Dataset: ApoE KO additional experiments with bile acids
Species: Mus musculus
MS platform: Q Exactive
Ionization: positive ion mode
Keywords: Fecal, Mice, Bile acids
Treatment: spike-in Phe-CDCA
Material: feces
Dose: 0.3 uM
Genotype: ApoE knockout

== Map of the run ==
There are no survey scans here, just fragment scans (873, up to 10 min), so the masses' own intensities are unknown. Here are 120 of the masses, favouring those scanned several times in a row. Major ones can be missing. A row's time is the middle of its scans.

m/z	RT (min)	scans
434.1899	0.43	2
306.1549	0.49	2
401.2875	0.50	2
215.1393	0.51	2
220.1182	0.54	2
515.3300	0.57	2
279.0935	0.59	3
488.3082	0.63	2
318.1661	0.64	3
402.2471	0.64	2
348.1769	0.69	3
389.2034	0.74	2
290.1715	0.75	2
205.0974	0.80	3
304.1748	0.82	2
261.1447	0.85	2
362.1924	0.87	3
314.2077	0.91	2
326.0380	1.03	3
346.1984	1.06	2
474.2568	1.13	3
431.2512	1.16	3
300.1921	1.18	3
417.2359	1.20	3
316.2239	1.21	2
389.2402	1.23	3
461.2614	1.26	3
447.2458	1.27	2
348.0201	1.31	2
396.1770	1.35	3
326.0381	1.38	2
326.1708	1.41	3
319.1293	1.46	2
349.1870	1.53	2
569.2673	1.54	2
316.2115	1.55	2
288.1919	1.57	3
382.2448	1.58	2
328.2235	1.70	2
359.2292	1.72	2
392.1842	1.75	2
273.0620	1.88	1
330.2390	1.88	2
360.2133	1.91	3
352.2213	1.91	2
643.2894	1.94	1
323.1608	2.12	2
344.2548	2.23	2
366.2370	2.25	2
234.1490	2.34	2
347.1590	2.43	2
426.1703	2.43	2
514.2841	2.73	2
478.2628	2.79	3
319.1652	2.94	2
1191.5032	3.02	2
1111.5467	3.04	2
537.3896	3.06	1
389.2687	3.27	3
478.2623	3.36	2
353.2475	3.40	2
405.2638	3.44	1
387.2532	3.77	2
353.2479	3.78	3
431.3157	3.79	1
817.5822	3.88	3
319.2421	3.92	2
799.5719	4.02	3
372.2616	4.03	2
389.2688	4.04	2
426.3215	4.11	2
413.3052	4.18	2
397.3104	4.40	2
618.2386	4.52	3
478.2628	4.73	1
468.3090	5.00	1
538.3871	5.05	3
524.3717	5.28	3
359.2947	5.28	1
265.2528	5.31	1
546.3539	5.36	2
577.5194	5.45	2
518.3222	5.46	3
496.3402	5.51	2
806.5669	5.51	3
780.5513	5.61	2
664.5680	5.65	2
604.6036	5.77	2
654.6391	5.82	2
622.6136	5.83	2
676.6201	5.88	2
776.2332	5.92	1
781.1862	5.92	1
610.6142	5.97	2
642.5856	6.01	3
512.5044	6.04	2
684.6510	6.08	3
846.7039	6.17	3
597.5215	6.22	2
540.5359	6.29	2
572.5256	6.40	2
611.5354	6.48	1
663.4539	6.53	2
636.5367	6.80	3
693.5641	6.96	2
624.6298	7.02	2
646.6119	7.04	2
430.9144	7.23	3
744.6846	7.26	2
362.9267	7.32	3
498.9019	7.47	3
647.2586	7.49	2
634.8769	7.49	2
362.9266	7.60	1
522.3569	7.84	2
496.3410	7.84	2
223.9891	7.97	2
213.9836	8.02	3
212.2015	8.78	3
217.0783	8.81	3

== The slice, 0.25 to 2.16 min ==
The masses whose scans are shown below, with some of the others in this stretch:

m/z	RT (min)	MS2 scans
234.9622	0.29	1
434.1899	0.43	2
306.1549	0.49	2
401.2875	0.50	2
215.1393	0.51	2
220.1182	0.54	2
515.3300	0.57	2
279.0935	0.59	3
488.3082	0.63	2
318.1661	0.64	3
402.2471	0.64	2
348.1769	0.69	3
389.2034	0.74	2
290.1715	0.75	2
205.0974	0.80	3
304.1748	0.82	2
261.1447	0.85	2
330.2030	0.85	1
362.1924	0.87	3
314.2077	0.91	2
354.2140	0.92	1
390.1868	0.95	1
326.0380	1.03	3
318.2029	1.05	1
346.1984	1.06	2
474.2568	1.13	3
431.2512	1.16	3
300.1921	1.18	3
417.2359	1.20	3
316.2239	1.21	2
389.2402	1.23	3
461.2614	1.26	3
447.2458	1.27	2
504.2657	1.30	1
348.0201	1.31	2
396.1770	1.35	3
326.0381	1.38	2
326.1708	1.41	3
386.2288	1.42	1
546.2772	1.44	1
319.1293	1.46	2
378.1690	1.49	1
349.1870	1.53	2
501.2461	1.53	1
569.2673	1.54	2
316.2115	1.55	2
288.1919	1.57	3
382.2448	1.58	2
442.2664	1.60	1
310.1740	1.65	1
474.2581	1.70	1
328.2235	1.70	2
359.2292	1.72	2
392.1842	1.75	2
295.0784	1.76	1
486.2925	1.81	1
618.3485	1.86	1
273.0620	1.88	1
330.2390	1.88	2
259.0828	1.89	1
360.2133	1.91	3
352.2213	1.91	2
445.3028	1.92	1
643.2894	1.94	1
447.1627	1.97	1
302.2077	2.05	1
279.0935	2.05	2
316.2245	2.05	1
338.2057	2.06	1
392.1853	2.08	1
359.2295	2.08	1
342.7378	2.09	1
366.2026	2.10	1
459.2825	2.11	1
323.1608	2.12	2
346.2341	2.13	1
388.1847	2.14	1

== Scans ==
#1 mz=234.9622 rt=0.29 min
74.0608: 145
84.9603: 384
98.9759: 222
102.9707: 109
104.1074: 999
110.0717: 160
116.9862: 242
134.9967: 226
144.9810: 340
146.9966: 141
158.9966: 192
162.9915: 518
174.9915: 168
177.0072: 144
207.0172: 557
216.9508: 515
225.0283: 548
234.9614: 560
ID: Probably not a sample metabolite as such: calcium adduct ion, CaC8H5NO3S+. Confidence 0.58.

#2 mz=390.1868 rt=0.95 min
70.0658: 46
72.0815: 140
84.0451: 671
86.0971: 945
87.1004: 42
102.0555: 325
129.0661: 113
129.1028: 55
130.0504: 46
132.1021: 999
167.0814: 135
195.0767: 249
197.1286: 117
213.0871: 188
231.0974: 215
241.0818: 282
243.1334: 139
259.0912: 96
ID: [M+H]+ of C16H27N3O8; a weak lead is Glu-Glu-Leu, CC(C)CC(NC(=O)C(CCC(=O)O)NC(=O)C(N)CCC(=O)O)C(=O)O or something close to it. Confidence 0.52. Class: Polypeptides.
Possible structures for C16H27N3O8 [M+H]+ (probability): Glu-Glu-Leu, CC(C)CC(NC(=O)C(CCC(=O)O)NC(=O)C(N)CCC(=O)O)C(=O)O: 0.34; Glu-Glu-Ile, CCC(C)C(NC(=O)C(CCC(=O)O)NC(=O)C(N)CCC(=O)O)C(=O)O: 0.10; other: 0.56
Peak formulas, by exact mass: 70.0658: C4H8N+; 72.0815: C4H10N+; 84.0451: C4H6NO+; 86.0971: C5H12N+; 102.0555: C4H8NO2+; 129.0661: C5H9N2O2+; 129.1028: C6H13N2O+; 130.0504: C5H8NO3+; 132.1021: C6H14NO2+; 167.0814: C8H11N2O2+; 195.0767: C9H11N2O3+; 197.1286: C10H17N2O2+; 213.0871: C9H13N2O4+; 231.0974: C9H15N2O5+; 241.0818: C10H13N2O5+; 243.1334: C11H19N2O4+

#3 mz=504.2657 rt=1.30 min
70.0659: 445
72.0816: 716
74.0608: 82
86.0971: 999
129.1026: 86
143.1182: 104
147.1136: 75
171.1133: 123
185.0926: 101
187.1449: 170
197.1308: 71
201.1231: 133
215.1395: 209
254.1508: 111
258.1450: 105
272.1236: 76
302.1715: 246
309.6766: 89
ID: Fragments with one fitting formula: 171.1133 C8H15N2O2+, 147.1136 C6H15N2O2+, 143.1182 C7H15N2O+, 129.1026 C6H13N2O+, 86.0971 C5H12N+, 74.0608 C3H8NO+, 72.0816 C4H10N+. Possible markers: 86.0971 (leucine or isoleucine immonium).

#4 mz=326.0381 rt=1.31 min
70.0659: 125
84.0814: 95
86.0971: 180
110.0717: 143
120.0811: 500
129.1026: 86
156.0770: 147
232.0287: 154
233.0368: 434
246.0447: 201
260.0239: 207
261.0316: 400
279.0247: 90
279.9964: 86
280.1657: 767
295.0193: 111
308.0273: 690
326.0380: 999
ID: Tentative composition C11H12N5O3S2+. Confidence 0.87.
Peak formulas, by exact mass: 70.0659: C4H8N+; 110.0717: C5H8N3+; 120.0811: C8H10N+; 232.0287: C9H6N5OS+ loss of C2H6O2S; 233.0368: C9H7N5OS+•; 246.0447: C10H8N5OS+ loss of CH4O2S; 260.0239: C10H6N5O2S+; 261.0316: C10H7N5O2S+•; 279.0247: C10H9N5OS2+•; 279.9964: C9H6N5O2S2+ loss of C2H6O; 295.0193: C10H9N5O2S2+•; 308.0273: C11H10N5O2S2+ loss of H2O; 326.0380: C11H12N5O3S2+ precursor

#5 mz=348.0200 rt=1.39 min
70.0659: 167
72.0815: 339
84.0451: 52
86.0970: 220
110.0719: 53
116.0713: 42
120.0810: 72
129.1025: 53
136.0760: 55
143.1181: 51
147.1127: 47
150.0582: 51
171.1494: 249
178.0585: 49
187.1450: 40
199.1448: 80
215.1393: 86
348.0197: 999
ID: Tentative composition C11H11N5NaO3S2+. This ion alone may not settle the call.

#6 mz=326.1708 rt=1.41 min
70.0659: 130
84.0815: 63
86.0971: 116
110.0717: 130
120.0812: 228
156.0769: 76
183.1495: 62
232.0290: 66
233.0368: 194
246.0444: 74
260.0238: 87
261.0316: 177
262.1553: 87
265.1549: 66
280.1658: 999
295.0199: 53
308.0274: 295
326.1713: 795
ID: Ion C15H24N3O5+, likely [M+H]+ of C15H23N3O5; structure open. This scan alone may not settle the call. Confidence 0.74.
Peak formulas, by exact mass: 70.0659: C4H8N+; 84.0815: C5H10N+; 86.0971: C5H12N+; 110.0717: C5H8N3+; 120.0812: C8H10N+; 156.0769: C6H10N3O2+; 183.1495: C10H19N2O+; 262.1553: C14H20N3O2+ loss of CH2O2 + H2O; 265.1549: C14H21N2O3+ loss of CH3NO2; 280.1658: C14H22N3O3+ loss of CH2O2; 326.1713: C15H24N3O5+ precursor

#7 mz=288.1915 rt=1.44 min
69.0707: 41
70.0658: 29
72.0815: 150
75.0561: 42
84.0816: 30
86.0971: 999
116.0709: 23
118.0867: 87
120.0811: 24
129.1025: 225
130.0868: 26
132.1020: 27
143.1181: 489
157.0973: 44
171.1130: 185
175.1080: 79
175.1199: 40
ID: [M+H]+ of C13H25N3O4; a weak lead is Ile-Gly-Val, CCC(C)C(N)C(=O)NCC(=O)NC(C(=O)O)C(C)C or something close to it. Confidence 0.56. Class: Polypeptides.
Peak formulas, by exact mass: 69.0707: C5H9+; 72.0815: C4H10N+; 75.0561: C2H7N2O+; 86.0971: C5H12N+; 118.0867: C5H12NO2+; 129.1025: C6H13N2O+; 143.1181: C7H15N2O+; 157.0973: C7H13N2O2+; 171.1130: C8H15N2O2+; 175.1080: C7H15N2O3+

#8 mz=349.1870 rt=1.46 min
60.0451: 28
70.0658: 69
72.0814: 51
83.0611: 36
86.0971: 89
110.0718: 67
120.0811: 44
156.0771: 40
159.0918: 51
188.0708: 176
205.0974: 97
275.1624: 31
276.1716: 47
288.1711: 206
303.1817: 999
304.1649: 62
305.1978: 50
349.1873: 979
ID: Losses from the precursor: CH2O2 to 303.1817. Candidate ion formulas, none certain: C17H25N4O4+, score 0.72. Top candidate: [M+H]+ of C17H24N4O4. Under C17H25N4O4+: fragment formulas: 305.1978 C16H25N4O2+, 304.1649 C16H22N3O3+, 303.1817 C16H23N4O2+, 288.1711 C16H22N3O2+, 276.1716 C15H22N3O2+, 205.0974 C11H13N2O2+, 188.0708 C11H10NO2+, 159.0918 C10H11N2+, 120.0811 C8H10N+, 110.0718 C5H8N3+, 86.0971 C5H12N+, 72.0814 C4H10N+, 70.0658 C4H8N+.

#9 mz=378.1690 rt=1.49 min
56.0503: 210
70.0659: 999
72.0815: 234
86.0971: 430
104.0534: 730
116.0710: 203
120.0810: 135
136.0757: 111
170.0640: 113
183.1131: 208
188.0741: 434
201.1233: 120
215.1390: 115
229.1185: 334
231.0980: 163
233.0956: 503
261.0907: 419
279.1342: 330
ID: Ion C15H28N3O6S+, likely [M+H]+ of C15H27N3O6S; structure open. This scan alone may not settle the call. Confidence 0.87.
Possible structures for C15H27N3O6S [M+H]+ (probability): Met-Glu-Val, CSCCC(N)C(=O)NC(CCC(=O)O)C(=O)NC(C(=O)O)C(C)C: 0.09; Glu-Met-Val, CSCCC(NC(=O)C(N)CCC(=O)O)C(=O)NC(C(=O)O)C(C)C: 0.03; other: 0.88
Peak formulas, by exact mass: 56.0503: C3H6N+; 70.0659: C4H8N+; 72.0815: C4H10N+; 86.0971: C5H12N+; 104.0534: C4H10NS+; 116.0710: C5H10NO2+; 120.0810: C8H10N+; 136.0757: C8H10NO+; 170.0640: C8H12NOS+; 183.1131: C9H15N2O2+; 188.0741: C8H14NO2S+; 201.1233: C9H17N2O3+; 215.1390: C10H19N2O3+; 229.1185: C10H17N2O4+; 231.0980: C9H15N2O5+; 233.0956: C9H17N2O3S+; 261.0907: C10H17N2O4S+; 279.1342: C14H19N2O4+

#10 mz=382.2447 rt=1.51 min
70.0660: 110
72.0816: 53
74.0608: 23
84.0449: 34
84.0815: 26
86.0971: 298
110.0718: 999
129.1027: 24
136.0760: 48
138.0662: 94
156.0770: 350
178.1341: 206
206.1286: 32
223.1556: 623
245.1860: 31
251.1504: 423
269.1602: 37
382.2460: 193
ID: [M+H]+ of C18H31N5O4; a weak lead is CCC(C)C(NC(=O)C(Cc1cnc[nH]1)NC(=O)C(N)CC(C)C)C(=O)O or something close to it. Confidence 0.52. Class: Polypeptides.
Peak formulas, by exact mass: 70.0660: C4H8N+; 72.0816: C4H10N+; 86.0971: C5H12N+; 110.0718: C5H8N3+; 136.0760: C8H10NO+; 138.0662: C6H8N3O+; 156.0770: C6H10N3O2+; 178.1341: C10H16N3+; 223.1556: C11H19N4O+; 251.1504: C12H19N4O2+; 382.2460: C18H32N5O4+ precursor

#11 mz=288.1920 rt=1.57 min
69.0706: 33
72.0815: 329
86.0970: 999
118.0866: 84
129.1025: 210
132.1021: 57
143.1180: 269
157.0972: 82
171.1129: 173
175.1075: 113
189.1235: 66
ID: [M+H]+ of C13H25N3O4; a weak lead is Ile-Gly-Val, CCC(C)C(N)C(=O)NCC(=O)NC(C(=O)O)C(C)C or something close to it. Confidence 0.57. Class: Polypeptides.
Peak formulas, by exact mass: 72.0815: C4H10N+; 86.0970: C5H12N+; 118.0866: C5H12NO2+; 129.1025: C6H13N2O+; 132.1021: C6H14NO2+; 143.1180: C7H15N2O+; 157.0972: C7H13N2O2+; 171.1129: C8H15N2O2+; 175.1075: C7H15N2O3+; 189.1235: C8H17N2O3+ loss of C5H9NO

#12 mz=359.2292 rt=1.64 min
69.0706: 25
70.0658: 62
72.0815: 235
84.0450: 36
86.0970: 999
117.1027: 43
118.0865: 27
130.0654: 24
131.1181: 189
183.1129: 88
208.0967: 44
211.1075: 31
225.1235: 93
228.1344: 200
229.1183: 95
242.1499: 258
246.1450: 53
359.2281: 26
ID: [M+H]+ of C16H30N4O5; a weak lead is Leu-Gln-Val, CC(C)CC(N)C(=O)NC(CCC(N)=O)C(=O)NC(C(=O)O)C(C)C or something close to it. Confidence 0.52.
Possible structures for C16H30N4O5 [M+H]+ (probability): Leu-Gln-Val, CC(C)CC(N)C(=O)NC(CCC(N)=O)C(=O)NC(C(=O)O)C(C)C: 0.07; Val-Gln-Ile, CCC(C)C(NC(=O)C(CCC(N)=O)NC(=O)C(N)C(C)C)C(=O)O: 0.05; Val-Gln-Leu, CC(C)CC(NC(=O)C(CCC(N)=O)NC(=O)C(N)C(C)C)C(=O)O: 0.04; other: 0.84
Peak formulas, by exact mass: 70.0658: C4H8N+; 72.0815: C4H10N+; 86.0970: C5H12N+; 117.1027: C5H13N2O+; 131.1181: C6H15N2O+; 183.1129: C9H15N2O2+; 225.1235: C11H17N2O3+; 228.1344: C10H18N3O3+; 229.1183: C10H17N2O4+; 242.1499: C11H20N3O3+; 246.1450: C10H20N3O4+; 359.2281: C16H31N4O5+ precursor

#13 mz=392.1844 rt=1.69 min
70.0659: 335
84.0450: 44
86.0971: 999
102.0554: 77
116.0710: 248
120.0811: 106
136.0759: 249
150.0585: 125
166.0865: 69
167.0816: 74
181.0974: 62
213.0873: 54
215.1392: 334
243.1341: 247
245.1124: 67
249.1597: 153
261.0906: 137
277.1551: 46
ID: Ion C16H30N3O6S+, likely [M+H]+ of C16H29N3O6S; structure open. Confidence 0.86.
Possible structures for C16H29N3O6S [M+H]+ (probability): Ile-Glu-Met, CCC(C)C(N)C(=O)NC(CCC(=O)O)C(=O)NC(CCSC)C(=O)O: 0.47; other: 0.53
Peak formulas, by exact mass: 70.0659: C4H8N+; 84.0450: C4H6NO+; 86.0971: C5H12N+; 102.0554: C4H8NO2+; 116.0710: C5H10NO2+; 120.0811: C8H10N+; 136.0759: C8H10NO+; 150.0585: C5H12NO2S+; 166.0865: C9H12NO2+; 167.0816: C8H11N2O2+; 181.0974: C9H13N2O2+; 213.0873: C9H13N2O4+; 215.1392: C10H19N2O3+; 243.1341: C11H19N2O4+; 249.1597: C14H21N2O2+; 261.0906: C10H17N2O4S+; 277.1551: C15H21N2O3+

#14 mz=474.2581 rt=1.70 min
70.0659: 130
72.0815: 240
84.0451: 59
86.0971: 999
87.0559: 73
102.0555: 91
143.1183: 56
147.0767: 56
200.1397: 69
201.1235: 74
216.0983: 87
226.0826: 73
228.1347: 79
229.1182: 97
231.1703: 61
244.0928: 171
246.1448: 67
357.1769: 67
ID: Fragments with one fitting formula: 147.0767 C5H11N2O3+, 143.1183 C7H15N2O+, 102.0555 C4H8NO2+, 87.0559 C3H7N2O+, 86.0971 C5H12N+, 84.0451 C4H6NO+, 72.0815 C4H10N+. Possible markers: 86.0971 (leucine or isoleucine immonium).

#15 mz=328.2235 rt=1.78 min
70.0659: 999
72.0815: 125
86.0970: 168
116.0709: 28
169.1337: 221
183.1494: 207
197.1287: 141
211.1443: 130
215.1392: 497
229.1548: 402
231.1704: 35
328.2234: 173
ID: Ion C16H30N3O4+, likely [M+H]+ of C16H29N3O4; structure open. Confidence 0.99.
Possible structures for C16H29N3O4 [M+H]+ (probability): Ile-Pro-Val, CCC(C)C(N)C(=O)N1CCCC1C(=O)NC(C(=O)O)C(C)C: 0.28; Leu-Pro-Val, CC(C)CC(N)C(=O)N1CCCC1C(=O)NC(C(=O)O)C(C)C: 0.10; CCC(C)C(NC(=O)C1CCCN1C(=O)C(N)C(C)C)C(=O)O: 0.03; other: 0.59
Peak formulas, by exact mass: 70.0659: C4H8N+; 72.0815: C4H10N+; 86.0970: C5H12N+; 169.1337: C9H17N2O+; 183.1494: C10H19N2O+; 197.1287: C10H17N2O2+; 211.1443: C11H19N2O2+; 215.1392: C10H19N2O3+; 229.1548: C11H21N2O3+ loss of C5H9NO; 328.2234: C16H30N3O4+ precursor

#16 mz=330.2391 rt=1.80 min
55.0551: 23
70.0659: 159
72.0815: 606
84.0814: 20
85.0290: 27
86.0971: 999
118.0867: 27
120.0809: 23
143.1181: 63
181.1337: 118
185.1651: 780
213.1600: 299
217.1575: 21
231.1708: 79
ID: Ion C16H32N3O4+, likely [M+H]+ of C16H31N3O4; structure open. Confidence 0.99.
Possible structures for C16H31N3O4 [M+H]+ (probability): Leu-Val-Val, CC(C)CC(N)C(=O)NC(C(=O)NC(C(=O)O)C(C)C)C(C)C: 0.11; Ile-Val-Val, CCC(C)C(N)C(=O)NC(C(=O)NC(C(=O)O)C(C)C)C(C)C: 0.05; Val-Ile-Val, CCC(C)C(NC(=O)C(N)C(C)C)C(=O)NC(C(=O)O)C(C)C: 0.05; Val-Leu-Val, CC(C)CC(NC(=O)C(N)C(C)C)C(=O)NC(C(=O)O)C(C)C: 0.03; other: 0.76
Peak formulas, by exact mass: 70.0659: C4H8N+; 72.0815: C4H10N+; 86.0971: C5H12N+; 143.1181: C7H15N2O+; 181.1337: C10H17N2O+; 185.1651: C10H21N2O+; 213.1600: C11H21N2O2+; 231.1708: C11H23N2O3+ loss of C5H9NO

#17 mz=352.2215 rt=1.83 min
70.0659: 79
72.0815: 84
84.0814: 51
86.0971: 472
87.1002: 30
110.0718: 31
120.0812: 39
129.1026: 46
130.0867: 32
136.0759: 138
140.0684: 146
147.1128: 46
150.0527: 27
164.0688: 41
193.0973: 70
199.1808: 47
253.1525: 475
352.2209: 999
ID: Comes out with scan 16, and together they fit one molecule, C16H31N3O4, as [M+H]+ there and [M+Na]+ here. The ion is then C16H31N3NaO4+.
Peak formulas, by exact mass: 70.0659: C4H8N+; 72.0815: C4H10N+; 84.0814: C5H10N+; 86.0971: C5H12N+; 110.0718: C5H8N3+; 120.0812: C8H10N+; 129.1026: C6H13N2O+; 130.0867: C6H12NO2+; 136.0759: C8H10NO+; 140.0684: C5H11NNaO2+; 147.1128: C6H15N2O2+; 150.0527: C6H9NNaO2+; 164.0688: C7H11NNaO2+; 193.0973: C10H13N2O2+; 199.1808: C11H23N2O+; 253.1525: C11H22N2NaO3+ loss of C5H9NO; 352.2209: C16H31N3NaO4+ precursor

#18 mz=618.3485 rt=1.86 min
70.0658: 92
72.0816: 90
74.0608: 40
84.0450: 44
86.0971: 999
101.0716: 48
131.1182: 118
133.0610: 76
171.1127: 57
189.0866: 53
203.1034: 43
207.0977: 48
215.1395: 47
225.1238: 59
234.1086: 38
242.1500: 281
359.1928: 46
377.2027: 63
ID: Fragments with one fitting formula: 131.1182 C6H15N2O+, 86.0971 C5H12N+, 72.0816 C4H10N+, 70.0658 C4H8N+. Possible markers: 86.0971 (leucine or isoleucine immonium).

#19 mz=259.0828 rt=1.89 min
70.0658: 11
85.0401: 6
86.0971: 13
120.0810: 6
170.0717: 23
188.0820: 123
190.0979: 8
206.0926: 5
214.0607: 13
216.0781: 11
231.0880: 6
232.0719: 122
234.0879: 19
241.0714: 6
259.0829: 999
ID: Ion C12H11N4O3+, likely [M+H]+ of C12H10N4O3; structure open. Confidence 0.83.
Possible structures for C12H10N4O3 [M+H]+ (probability): 11-hydroxylumichrome, Cc1cc2nc3[nH]c(=O)[nH]c(=O)c3nc2cc1CO: 0.17; 8-methoxy-7-methyl-1H-benzo[g]pteridine-2,4-dione, COc1cc2nc3[nH]c(=O)[nH]c(=O)c3nc2cc1C: 0.04; 8-(hydroxymethyl)-7-methyl-1H-benzo[g]pteridine-2,4-dione, Cc1cc2nc3c(=O)[nH]c(=O)nc-3[nH]c2cc1CO (in silico): 0.03; other: 0.76
Peak formulas, by exact mass: 85.0401: C3H5N2O+; 170.0717: C10H8N3+ loss of C2H3NO3; 188.0820: C10H10N3O+ loss of C2HNO2; 214.0607: C11H8N3O2+ loss of CH3NO; 216.0781: C11H10N3O2+ loss of HNCO; 231.0880: C11H11N4O2+ loss of CO; 232.0719: C11H10N3O3+ loss of HCN; 259.0829: C12H11N4O3+ precursor

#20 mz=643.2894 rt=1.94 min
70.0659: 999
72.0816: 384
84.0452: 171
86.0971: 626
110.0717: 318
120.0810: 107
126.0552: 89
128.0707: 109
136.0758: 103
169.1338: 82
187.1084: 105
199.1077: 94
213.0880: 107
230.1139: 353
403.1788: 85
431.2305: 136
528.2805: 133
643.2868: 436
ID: Fragments with one fitting formula: 169.1338 C9H17N2O+, 136.0758 C8H10NO+, 128.0707 C6H10NO2+, 126.0552 C6H8NO2+, 120.0810 C8H10N+, 110.0717 C5H8N3+, 86.0971 C5H12N+, 84.0452 C4H6NO+, 70.0659 C4H8N+. Possible markers: 110.0717 (histidine immonium), 86.0971 (leucine or isoleucine immonium), 84.0452 (glutamate or glutamine fragment).

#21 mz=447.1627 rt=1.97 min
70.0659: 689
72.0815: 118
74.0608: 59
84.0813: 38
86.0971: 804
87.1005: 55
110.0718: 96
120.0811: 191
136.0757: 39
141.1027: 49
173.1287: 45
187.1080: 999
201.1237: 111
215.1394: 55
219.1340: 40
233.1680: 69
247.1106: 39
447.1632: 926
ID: Fragments with one fitting formula: 120.0811 C8H10N+, 110.0718 C5H8N3+, 86.0971 C5H12N+, 74.0608 C3H8NO+, 72.0815 C4H10N+, 70.0659 C4H8N+. Possible markers: 120.0811 (phenylalanine immonium), 86.0971 (leucine or isoleucine immonium), 70.0659 (proline immonium). Candidate ion formulas, none certain: C19H23N6O7+, score 0.23.

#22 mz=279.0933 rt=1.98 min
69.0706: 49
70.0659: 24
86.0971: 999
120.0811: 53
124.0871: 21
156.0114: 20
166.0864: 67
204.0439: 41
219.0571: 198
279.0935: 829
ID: Fragments with one fitting formula: 120.0811 C8H10N+, 86.0971 C5H12N+. Possible markers: 86.0971 (leucine or isoleucine immonium). Candidate ion formulas, none certain: C8H15N4O7+, score 0.09.

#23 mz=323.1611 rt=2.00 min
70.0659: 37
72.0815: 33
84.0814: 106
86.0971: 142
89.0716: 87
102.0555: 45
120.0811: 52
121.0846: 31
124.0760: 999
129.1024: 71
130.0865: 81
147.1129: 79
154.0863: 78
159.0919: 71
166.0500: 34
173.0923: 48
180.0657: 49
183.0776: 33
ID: Candidate ion formulas, none certain: C16H23N2O5+, score 0.77. Top candidate: [M+H]+ of C16H22N2O5. Under C16H23N2O5+: assigned product ions: 180.0657 C9H10NO3+, 173.0923 C7H13N2O3+, 159.0919 C10H11N2+, 154.0863 C8H12NO2+, 147.1129 C6H15N2O2+, 130.0865 C6H12NO2+, 129.1024 C6H13N2O+, 124.0760 C7H10NO+, 120.0811 C8H10N+, 102.0555 C4H8NO2+, 89.0716 C3H9N2O+, 86.0971 C5H12N+, 84.0814 C5H10N+.

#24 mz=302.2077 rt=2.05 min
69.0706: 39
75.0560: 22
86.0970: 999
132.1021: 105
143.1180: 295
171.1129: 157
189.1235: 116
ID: Ion C14H28N3O4+, likely [M+H]+ of C14H27N3O4; structure open. Confidence 0.99.
Possible structures for C14H27N3O4 [M+H]+ (probability): CC(C)CC(N)C(=O)NCC(=O)NC(CC(C)C)C(=O)O: 0.13; Leu-Gly-Ile, CCC(C)C(NC(=O)CNC(=O)C(N)CC(C)C)C(=O)O: 0.08; Ile-Gly-Leu, CCC(C)C(N)C(=O)NCC(=O)NC(CC(C)C)C(=O)O: 0.07; Ile-Gly-Ile, CCC(C)C(N)C(=O)NCC(=O)NC(C(=O)O)C(C)CC: 0.05; other: 0.67
Peak formulas, by exact mass: 86.0970: C5H12N+; 132.1021: C6H14NO2+; 143.1180: C7H15N2O+; 171.1129: C8H15N2O2+; 189.1235: C8H17N2O3+

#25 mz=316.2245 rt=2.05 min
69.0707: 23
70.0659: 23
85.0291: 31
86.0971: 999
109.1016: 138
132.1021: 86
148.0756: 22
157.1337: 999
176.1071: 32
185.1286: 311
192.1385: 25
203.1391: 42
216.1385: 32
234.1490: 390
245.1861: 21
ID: Ion C15H30N3O4+, likely [M+H]+ of C15H29N3O4; structure open. Confidence 0.96.
Possible structures for C15H29N3O4 [M+H]+ (probability): Leu-Ala-Leu, CC(C)CC(N)C(=O)NC(C)C(=O)NC(CC(C)C)C(=O)O: 0.13; other: 0.87
Peak formulas, by exact mass: 86.0971: C5H12N+; 109.1016: C8H13+; 132.1021: C6H14NO2+; 157.1337: C8H17N2O+; 185.1286: C9H17N2O2+; 203.1391: C9H19N2O3+; 234.1490: C14H20NO2+

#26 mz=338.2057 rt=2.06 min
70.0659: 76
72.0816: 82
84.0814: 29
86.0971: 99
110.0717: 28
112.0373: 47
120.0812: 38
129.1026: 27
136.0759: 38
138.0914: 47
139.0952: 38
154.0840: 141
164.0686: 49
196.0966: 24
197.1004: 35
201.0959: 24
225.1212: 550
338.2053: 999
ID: Appears at about the same time as scan 25, and the two masses fit one molecule, C15H29N3O4, as [M+H]+ there and [M+Na]+ here. So this ion is probably C15H29N3NaO4+.
Peak formulas, by exact mass: 70.0659: C4H8N+; 72.0816: C4H10N+; 84.0814: C5H10N+; 86.0971: C5H12N+; 110.0717: C5H8N3+; 112.0373: C3H7NNaO2+; 120.0812: C8H10N+; 129.1026: C6H13N2O+; 136.0759: C8H10NO+; 138.0914: C8H12NO+; 154.0840: C6H13NNaO2+; 164.0686: C7H11NNaO2+; 196.0966: C10H14NO3+; 225.1212: C9H18N2NaO3+; 338.2053: C15H29N3NaO4+ precursor

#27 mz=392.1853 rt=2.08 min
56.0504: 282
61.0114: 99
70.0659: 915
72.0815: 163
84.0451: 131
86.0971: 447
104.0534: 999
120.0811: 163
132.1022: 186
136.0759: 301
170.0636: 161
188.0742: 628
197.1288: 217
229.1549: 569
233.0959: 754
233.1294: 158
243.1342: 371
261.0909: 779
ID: [M+H]+ of C16H29N3O6S; a weak lead is Met-Glu-Leu, CSCCC(N)C(=O)NC(CCC(=O)O)C(=O)NC(CC(C)C)C(=O)O or something close to it. Confidence 0.51.
Possible structures for C16H29N3O6S [M+H]+ (probability): Met-Glu-Leu, CSCCC(N)C(=O)NC(CCC(=O)O)C(=O)NC(CC(C)C)C(=O)O: 0.08; Met-Glu-Ile, CCC(C)C(NC(=O)C(CCC(=O)O)NC(=O)C(N)CCSC)C(=O)O: 0.06; other: 0.86
Peak formulas, by exact mass: 56.0504: C3H6N+; 61.0114: C2H5S+; 70.0659: C4H8N+; 72.0815: C4H10N+; 84.0451: C4H6NO+; 86.0971: C5H12N+; 104.0534: C4H10NS+; 120.0811: C8H10N+; 132.1022: C6H14NO2+; 136.0759: C8H10NO+; 170.0636: C8H12NOS+; 188.0742: C8H14NO2S+; 197.1288: C10H17N2O2+; 229.1549: C11H21N2O3+; 233.0959: C9H17N2O3S+; 233.1294: C13H17N2O2+; 243.1342: C11H19N2O4+; 261.0909: C10H17N2O4S+

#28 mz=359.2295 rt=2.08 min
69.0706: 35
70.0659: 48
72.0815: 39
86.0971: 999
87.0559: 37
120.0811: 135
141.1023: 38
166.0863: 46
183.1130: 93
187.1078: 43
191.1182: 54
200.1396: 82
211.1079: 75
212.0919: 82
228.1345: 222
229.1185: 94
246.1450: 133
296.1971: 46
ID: [M+H]+ of C16H30N4O5; a weak lead is Leu-Asn-Ile, CCC(C)C(NC(=O)C(CC(N)=O)NC(=O)C(N)CC(C)C)C(=O)O or something close to it. Confidence 0.52.
Possible structures for C16H30N4O5 [M+H]+ (probability): Leu-Asn-Ile, CCC(C)C(NC(=O)C(CC(N)=O)NC(=O)C(N)CC(C)C)C(=O)O: 0.17; Ile-Asn-Ile, CCC(C)C(N)C(=O)NC(CC(N)=O)C(=O)NC(C(=O)O)C(C)CC: 0.12; Ile-Asn-Leu, CCC(C)C(N)C(=O)NC(CC(N)=O)C(=O)NC(CC(C)C)C(=O)O: 0.07; Leu-Asn-Leu, CC(C)CC(N)C(=O)NC(CC(N)=O)C(=O)NC(CC(C)C)C(=O)O: 0.06; other: 0.58
Peak formulas, by exact mass: 70.0659: C4H8N+; 86.0971: C5H12N+; 120.0811: C8H10N+; 166.0863: C9H12NO2+; 183.1130: C9H15N2O2+; 187.1078: C8H15N2O3+; 191.1182: C11H15N2O+; 200.1396: C9H18N3O2+; 211.1079: C10H15N2O3+; 212.0919: C10H14NO4+; 228.1345: C10H18N3O3+; 229.1185: C10H17N2O4+; 246.1450: C10H20N3O4+; 296.1971: C15H26N3O3+ loss of CH5NO2

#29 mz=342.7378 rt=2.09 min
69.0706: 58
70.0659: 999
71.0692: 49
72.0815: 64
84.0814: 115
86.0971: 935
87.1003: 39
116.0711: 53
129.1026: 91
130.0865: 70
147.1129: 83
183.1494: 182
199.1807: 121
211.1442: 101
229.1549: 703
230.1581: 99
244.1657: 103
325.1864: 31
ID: Fragments with one fitting formula: 130.0865 C6H12NO2+, 129.1026 C6H13N2O+, 116.0711 C5H10NO2+, 86.0971 C5H12N+, 84.0814 C5H10N+, 72.0815 C4H10N+, 70.0659 C4H8N+, 69.0706 C5H9+. Possible markers: 86.0971 (leucine or isoleucine immonium), 70.0659 (proline immonium).

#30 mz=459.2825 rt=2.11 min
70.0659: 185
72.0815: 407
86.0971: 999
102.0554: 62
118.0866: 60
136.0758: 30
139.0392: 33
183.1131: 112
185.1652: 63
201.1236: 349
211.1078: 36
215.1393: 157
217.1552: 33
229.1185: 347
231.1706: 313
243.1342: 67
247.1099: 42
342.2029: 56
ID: Ion C21H39N4O7+, likely [M+H]+ of C21H38N4O7; structure open. Confidence 0.98. Class: Polypeptides.
Possible structures for C21H38N4O7 [M+H]+ (probability): CC(C)CC(NC(=O)C(NC(=O)C(N)CCC(=O)O)C(C)C)C(=O)NC(C(=O)O)C(C)C (in silico): 0.16; other: 0.84
Peak formulas, by exact mass: 70.0659: C4H8N+; 72.0815: C4H10N+; 86.0971: C5H12N+; 102.0554: C4H8NO2+; 118.0866: C5H12NO2+; 183.1131: C9H15N2O2+; 185.1652: C10H21N2O+; 201.1236: C9H17N2O3+; 215.1393: C10H19N2O3+; 229.1185: C10H17N2O4+; 231.1706: C11H23N2O3+; 243.1342: C11H19N2O4+; 342.2029: C16H28N3O5+

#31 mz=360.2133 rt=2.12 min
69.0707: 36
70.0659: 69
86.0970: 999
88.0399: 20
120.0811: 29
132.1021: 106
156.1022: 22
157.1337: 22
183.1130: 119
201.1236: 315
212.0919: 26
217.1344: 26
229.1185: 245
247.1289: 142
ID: Ion C16H30N3O6+, likely [M+H]+ of C16H29N3O6; structure open. Confidence 1.00.
Possible structures for C16H29N3O6 [M+H]+ (probability): Ile-Asp-Ile, CCC(C)C(N)C(=O)NC(CC(=O)O)C(=O)NC(C(=O)O)C(C)CC: 0.13; Leu-Asp-Ile, CCC(C)C(NC(=O)C(CC(=O)O)NC(=O)C(N)CC(C)C)C(=O)O: 0.08; Ile-Asp-Leu, CCC(C)C(N)C(=O)NC(CC(=O)O)C(=O)NC(CC(C)C)C(=O)O: 0.06; Leu-Asp-Leu, CC(C)CC(N)C(=O)NC(CC(=O)O)C(=O)NC(CC(C)C)C(=O)O: 0.06; other: 0.67
Peak formulas, by exact mass: 70.0659: C4H8N+; 86.0970: C5H12N+; 132.1021: C6H14NO2+; 183.1130: C9H15N2O2+; 201.1236: C9H17N2O3+; 229.1185: C10H17N2O4+; 247.1289: C10H19N2O5+

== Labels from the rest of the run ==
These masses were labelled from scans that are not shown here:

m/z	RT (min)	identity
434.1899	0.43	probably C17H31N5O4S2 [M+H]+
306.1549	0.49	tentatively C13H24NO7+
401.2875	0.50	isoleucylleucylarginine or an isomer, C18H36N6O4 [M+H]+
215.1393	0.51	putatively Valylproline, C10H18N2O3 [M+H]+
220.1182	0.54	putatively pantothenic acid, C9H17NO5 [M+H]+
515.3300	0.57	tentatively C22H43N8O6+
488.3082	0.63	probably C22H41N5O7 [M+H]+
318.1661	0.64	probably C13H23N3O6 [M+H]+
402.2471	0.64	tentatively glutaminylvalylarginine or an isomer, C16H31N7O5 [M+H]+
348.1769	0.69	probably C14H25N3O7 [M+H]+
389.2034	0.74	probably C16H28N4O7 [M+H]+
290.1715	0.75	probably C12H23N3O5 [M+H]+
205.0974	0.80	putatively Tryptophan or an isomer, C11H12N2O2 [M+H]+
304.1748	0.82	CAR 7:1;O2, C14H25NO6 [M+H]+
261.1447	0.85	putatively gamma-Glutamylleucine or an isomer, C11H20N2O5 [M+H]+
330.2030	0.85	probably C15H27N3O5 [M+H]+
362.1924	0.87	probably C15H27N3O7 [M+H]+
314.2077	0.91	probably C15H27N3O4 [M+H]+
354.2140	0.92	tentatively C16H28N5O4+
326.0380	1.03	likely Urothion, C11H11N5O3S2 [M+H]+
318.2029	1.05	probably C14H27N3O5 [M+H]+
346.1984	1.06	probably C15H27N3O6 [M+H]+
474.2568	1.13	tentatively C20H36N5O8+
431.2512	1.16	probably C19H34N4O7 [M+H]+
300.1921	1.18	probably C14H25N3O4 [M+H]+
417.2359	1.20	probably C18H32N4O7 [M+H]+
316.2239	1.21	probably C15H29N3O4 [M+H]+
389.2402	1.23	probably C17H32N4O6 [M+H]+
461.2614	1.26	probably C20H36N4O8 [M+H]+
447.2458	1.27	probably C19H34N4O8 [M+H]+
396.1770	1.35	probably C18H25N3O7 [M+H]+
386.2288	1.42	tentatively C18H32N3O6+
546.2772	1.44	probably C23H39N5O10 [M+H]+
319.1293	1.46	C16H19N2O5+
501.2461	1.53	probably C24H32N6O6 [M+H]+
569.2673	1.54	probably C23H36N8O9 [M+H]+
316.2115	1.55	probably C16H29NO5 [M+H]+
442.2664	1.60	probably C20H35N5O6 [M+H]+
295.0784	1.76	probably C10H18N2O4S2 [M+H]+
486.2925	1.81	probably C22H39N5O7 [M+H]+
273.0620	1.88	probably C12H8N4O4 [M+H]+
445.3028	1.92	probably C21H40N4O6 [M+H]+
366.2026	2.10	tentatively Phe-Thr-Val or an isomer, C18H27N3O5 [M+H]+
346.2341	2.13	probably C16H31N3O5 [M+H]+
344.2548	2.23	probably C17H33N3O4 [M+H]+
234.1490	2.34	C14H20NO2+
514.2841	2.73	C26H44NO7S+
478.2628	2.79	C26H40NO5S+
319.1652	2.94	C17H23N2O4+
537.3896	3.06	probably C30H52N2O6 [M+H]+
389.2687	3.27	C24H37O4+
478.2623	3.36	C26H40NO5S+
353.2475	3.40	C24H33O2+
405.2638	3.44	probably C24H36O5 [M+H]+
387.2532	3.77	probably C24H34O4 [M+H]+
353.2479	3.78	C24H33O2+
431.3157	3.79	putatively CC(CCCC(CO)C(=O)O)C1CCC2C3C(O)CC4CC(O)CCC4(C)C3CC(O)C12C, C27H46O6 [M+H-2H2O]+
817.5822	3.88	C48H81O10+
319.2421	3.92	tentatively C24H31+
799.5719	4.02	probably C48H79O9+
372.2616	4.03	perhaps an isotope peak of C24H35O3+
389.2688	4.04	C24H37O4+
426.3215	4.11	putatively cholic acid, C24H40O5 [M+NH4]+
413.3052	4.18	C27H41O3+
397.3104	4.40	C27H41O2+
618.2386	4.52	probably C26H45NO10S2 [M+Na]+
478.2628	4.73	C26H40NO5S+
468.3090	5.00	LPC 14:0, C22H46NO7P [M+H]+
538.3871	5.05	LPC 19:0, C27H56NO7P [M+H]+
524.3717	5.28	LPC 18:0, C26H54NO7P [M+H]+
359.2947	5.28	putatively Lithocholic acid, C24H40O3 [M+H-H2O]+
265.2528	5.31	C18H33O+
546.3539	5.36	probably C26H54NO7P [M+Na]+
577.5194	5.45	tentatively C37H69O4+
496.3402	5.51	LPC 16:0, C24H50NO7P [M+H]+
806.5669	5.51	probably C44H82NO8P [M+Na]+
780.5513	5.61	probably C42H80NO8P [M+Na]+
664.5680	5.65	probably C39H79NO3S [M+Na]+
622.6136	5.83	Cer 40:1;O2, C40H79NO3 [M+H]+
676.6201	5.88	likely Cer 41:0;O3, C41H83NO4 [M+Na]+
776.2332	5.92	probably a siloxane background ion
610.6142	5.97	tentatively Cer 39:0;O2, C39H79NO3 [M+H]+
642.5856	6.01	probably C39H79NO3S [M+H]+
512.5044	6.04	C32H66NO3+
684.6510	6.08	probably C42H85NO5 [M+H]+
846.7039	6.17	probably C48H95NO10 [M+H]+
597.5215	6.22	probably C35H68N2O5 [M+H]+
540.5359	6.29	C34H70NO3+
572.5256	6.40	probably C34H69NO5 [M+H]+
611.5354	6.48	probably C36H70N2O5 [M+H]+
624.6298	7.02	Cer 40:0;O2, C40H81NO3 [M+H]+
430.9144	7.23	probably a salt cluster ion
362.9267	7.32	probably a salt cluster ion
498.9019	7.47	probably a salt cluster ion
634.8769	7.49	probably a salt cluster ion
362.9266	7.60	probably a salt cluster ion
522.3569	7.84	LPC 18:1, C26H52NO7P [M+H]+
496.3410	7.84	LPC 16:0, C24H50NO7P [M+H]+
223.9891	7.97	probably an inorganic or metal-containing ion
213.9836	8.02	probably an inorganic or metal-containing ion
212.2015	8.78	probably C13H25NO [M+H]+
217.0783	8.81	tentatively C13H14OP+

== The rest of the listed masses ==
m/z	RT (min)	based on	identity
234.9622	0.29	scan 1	probably a calcium adduct ion
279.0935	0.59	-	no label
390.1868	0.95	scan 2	tentatively Glu-Glu-Leu or an isomer, C16H27N3O8 [M+H]+
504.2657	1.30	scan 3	no label
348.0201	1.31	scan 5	tentatively C11H11N5NaO3S2+
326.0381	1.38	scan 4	tentatively C11H12N5O3S2+
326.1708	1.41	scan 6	probably C15H23N3O5 [M+H]+
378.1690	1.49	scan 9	probably C15H27N3O6S [M+H]+
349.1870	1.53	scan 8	no label
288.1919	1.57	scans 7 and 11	tentatively Ile-Gly-Val or an isomer, C13H25N3O4 [M+H]+
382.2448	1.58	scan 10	tentatively CCC(C)C(NC(=O)C(Cc1cnc[nH]1)NC(=O)C(N)CC(C)C)C(=O)O or an isomer, C18H31N5O4 [M+H]+
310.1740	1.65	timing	probably [M+Na]+ of the molecule that gives 288.1919 (tentatively Ile-Gly-Val or an isomer)
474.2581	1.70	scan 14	no label
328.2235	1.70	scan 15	probably C16H29N3O4 [M+H]+
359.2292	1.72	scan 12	tentatively Leu-Gln-Val or an isomer, C16H30N4O5 [M+H]+
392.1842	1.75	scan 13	probably C16H29N3O6S [M+H]+
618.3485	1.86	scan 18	no label
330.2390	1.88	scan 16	probably C16H31N3O4 [M+H]+
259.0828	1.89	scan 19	probably C12H10N4O3 [M+H]+
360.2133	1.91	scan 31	probably C16H29N3O6 [M+H]+
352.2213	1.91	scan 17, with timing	probably [M+Na]+ of the molecule that gives 330.2390 (C16H31N3O4)
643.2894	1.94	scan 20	no label
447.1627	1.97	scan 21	no label
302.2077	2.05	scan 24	probably C14H27N3O4 [M+H]+
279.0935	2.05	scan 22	no label
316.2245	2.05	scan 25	probably C15H29N3O4 [M+H]+
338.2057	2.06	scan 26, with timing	probably [M+Na]+ of the molecule that gives 316.2245 (C15H29N3O4)
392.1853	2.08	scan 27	tentatively Met-Glu-Leu or an isomer, C16H29N3O6S [M+H]+
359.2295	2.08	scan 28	tentatively Leu-Asn-Ile or an isomer, C16H30N4O5 [M+H]+
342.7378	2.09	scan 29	no label
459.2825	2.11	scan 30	probably C21H38N4O7 [M+H]+
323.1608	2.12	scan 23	no label
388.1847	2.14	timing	probably [M+Na]+ of the molecule that gives 366.2026 (tentatively Phe-Thr-Val or an isomer)
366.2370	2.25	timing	probably [M+Na]+ of the molecule that gives 344.2548 (C17H33N3O4)
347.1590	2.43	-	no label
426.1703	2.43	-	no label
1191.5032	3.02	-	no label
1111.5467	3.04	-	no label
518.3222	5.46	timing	probably [M+Na]+ of the molecule that gives 496.3402 (LPC 16:0)
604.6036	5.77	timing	probably [M+H-H2O]+ of the molecule that gives 622.6136 (Cer 40:1;O2)
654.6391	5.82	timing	probably [M+H]+ of the molecule that gives 676.6201 (likely Cer 41:0;O3)
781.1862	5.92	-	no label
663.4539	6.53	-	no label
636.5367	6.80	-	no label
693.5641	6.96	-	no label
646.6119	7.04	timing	probably [M+Na]+ of the molecule that gives 624.6298 (Cer 40:0;O2)
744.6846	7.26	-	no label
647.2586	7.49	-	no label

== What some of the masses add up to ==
- At 1.57 min, 2 masses probably come from one molecule, tentatively Ile-Gly-Val or an isomer (C13H25N3O4): 288.1919 [M+H]+ and 310.1740 [M+Na]+.
- At 1.88 min, 2 masses probably come from one molecule, C16H31N3O4: 330.2390 [M+H]+ and 352.2213 [M+Na]+.
- At 2.05 min, 2 masses probably come from one molecule, C15H29N3O4: 316.2245 [M+H]+ and 338.2057 [M+Na]+.
- At 2.10 min, 2 masses probably come from one molecule, tentatively Phe-Thr-Val or an isomer (C18H27N3O5): 366.2026 [M+H]+ and 388.1847 [M+Na]+.
- At 2.23 min, 2 masses probably come from one molecule, C17H33N3O4: 344.2548 [M+H]+ and 366.2370 [M+Na]+.
- At 5.51 min, 2 masses probably come from one molecule, LPC 16:0 (C24H50NO7P): 496.3402 [M+H]+ and 518.3222 [M+Na]+.
- At 5.83 min, 2 masses probably come from one molecule, Cer 40:1;O2 (C40H79NO3): 622.6136 [M+H]+ and 604.6036 [M+H-H2O]+.
- At 5.88 min, 2 masses probably come from one molecule, likely Cer 41:0;O3 (C41H83NO4): 676.6201 [M+Na]+ and 654.6391 [M+H]+.
- At 7.02 min, 2 masses probably come from one molecule, Cer 40:0;O2 (C40H81NO3): 624.6298 [M+H]+ and 646.6119 [M+Na]+.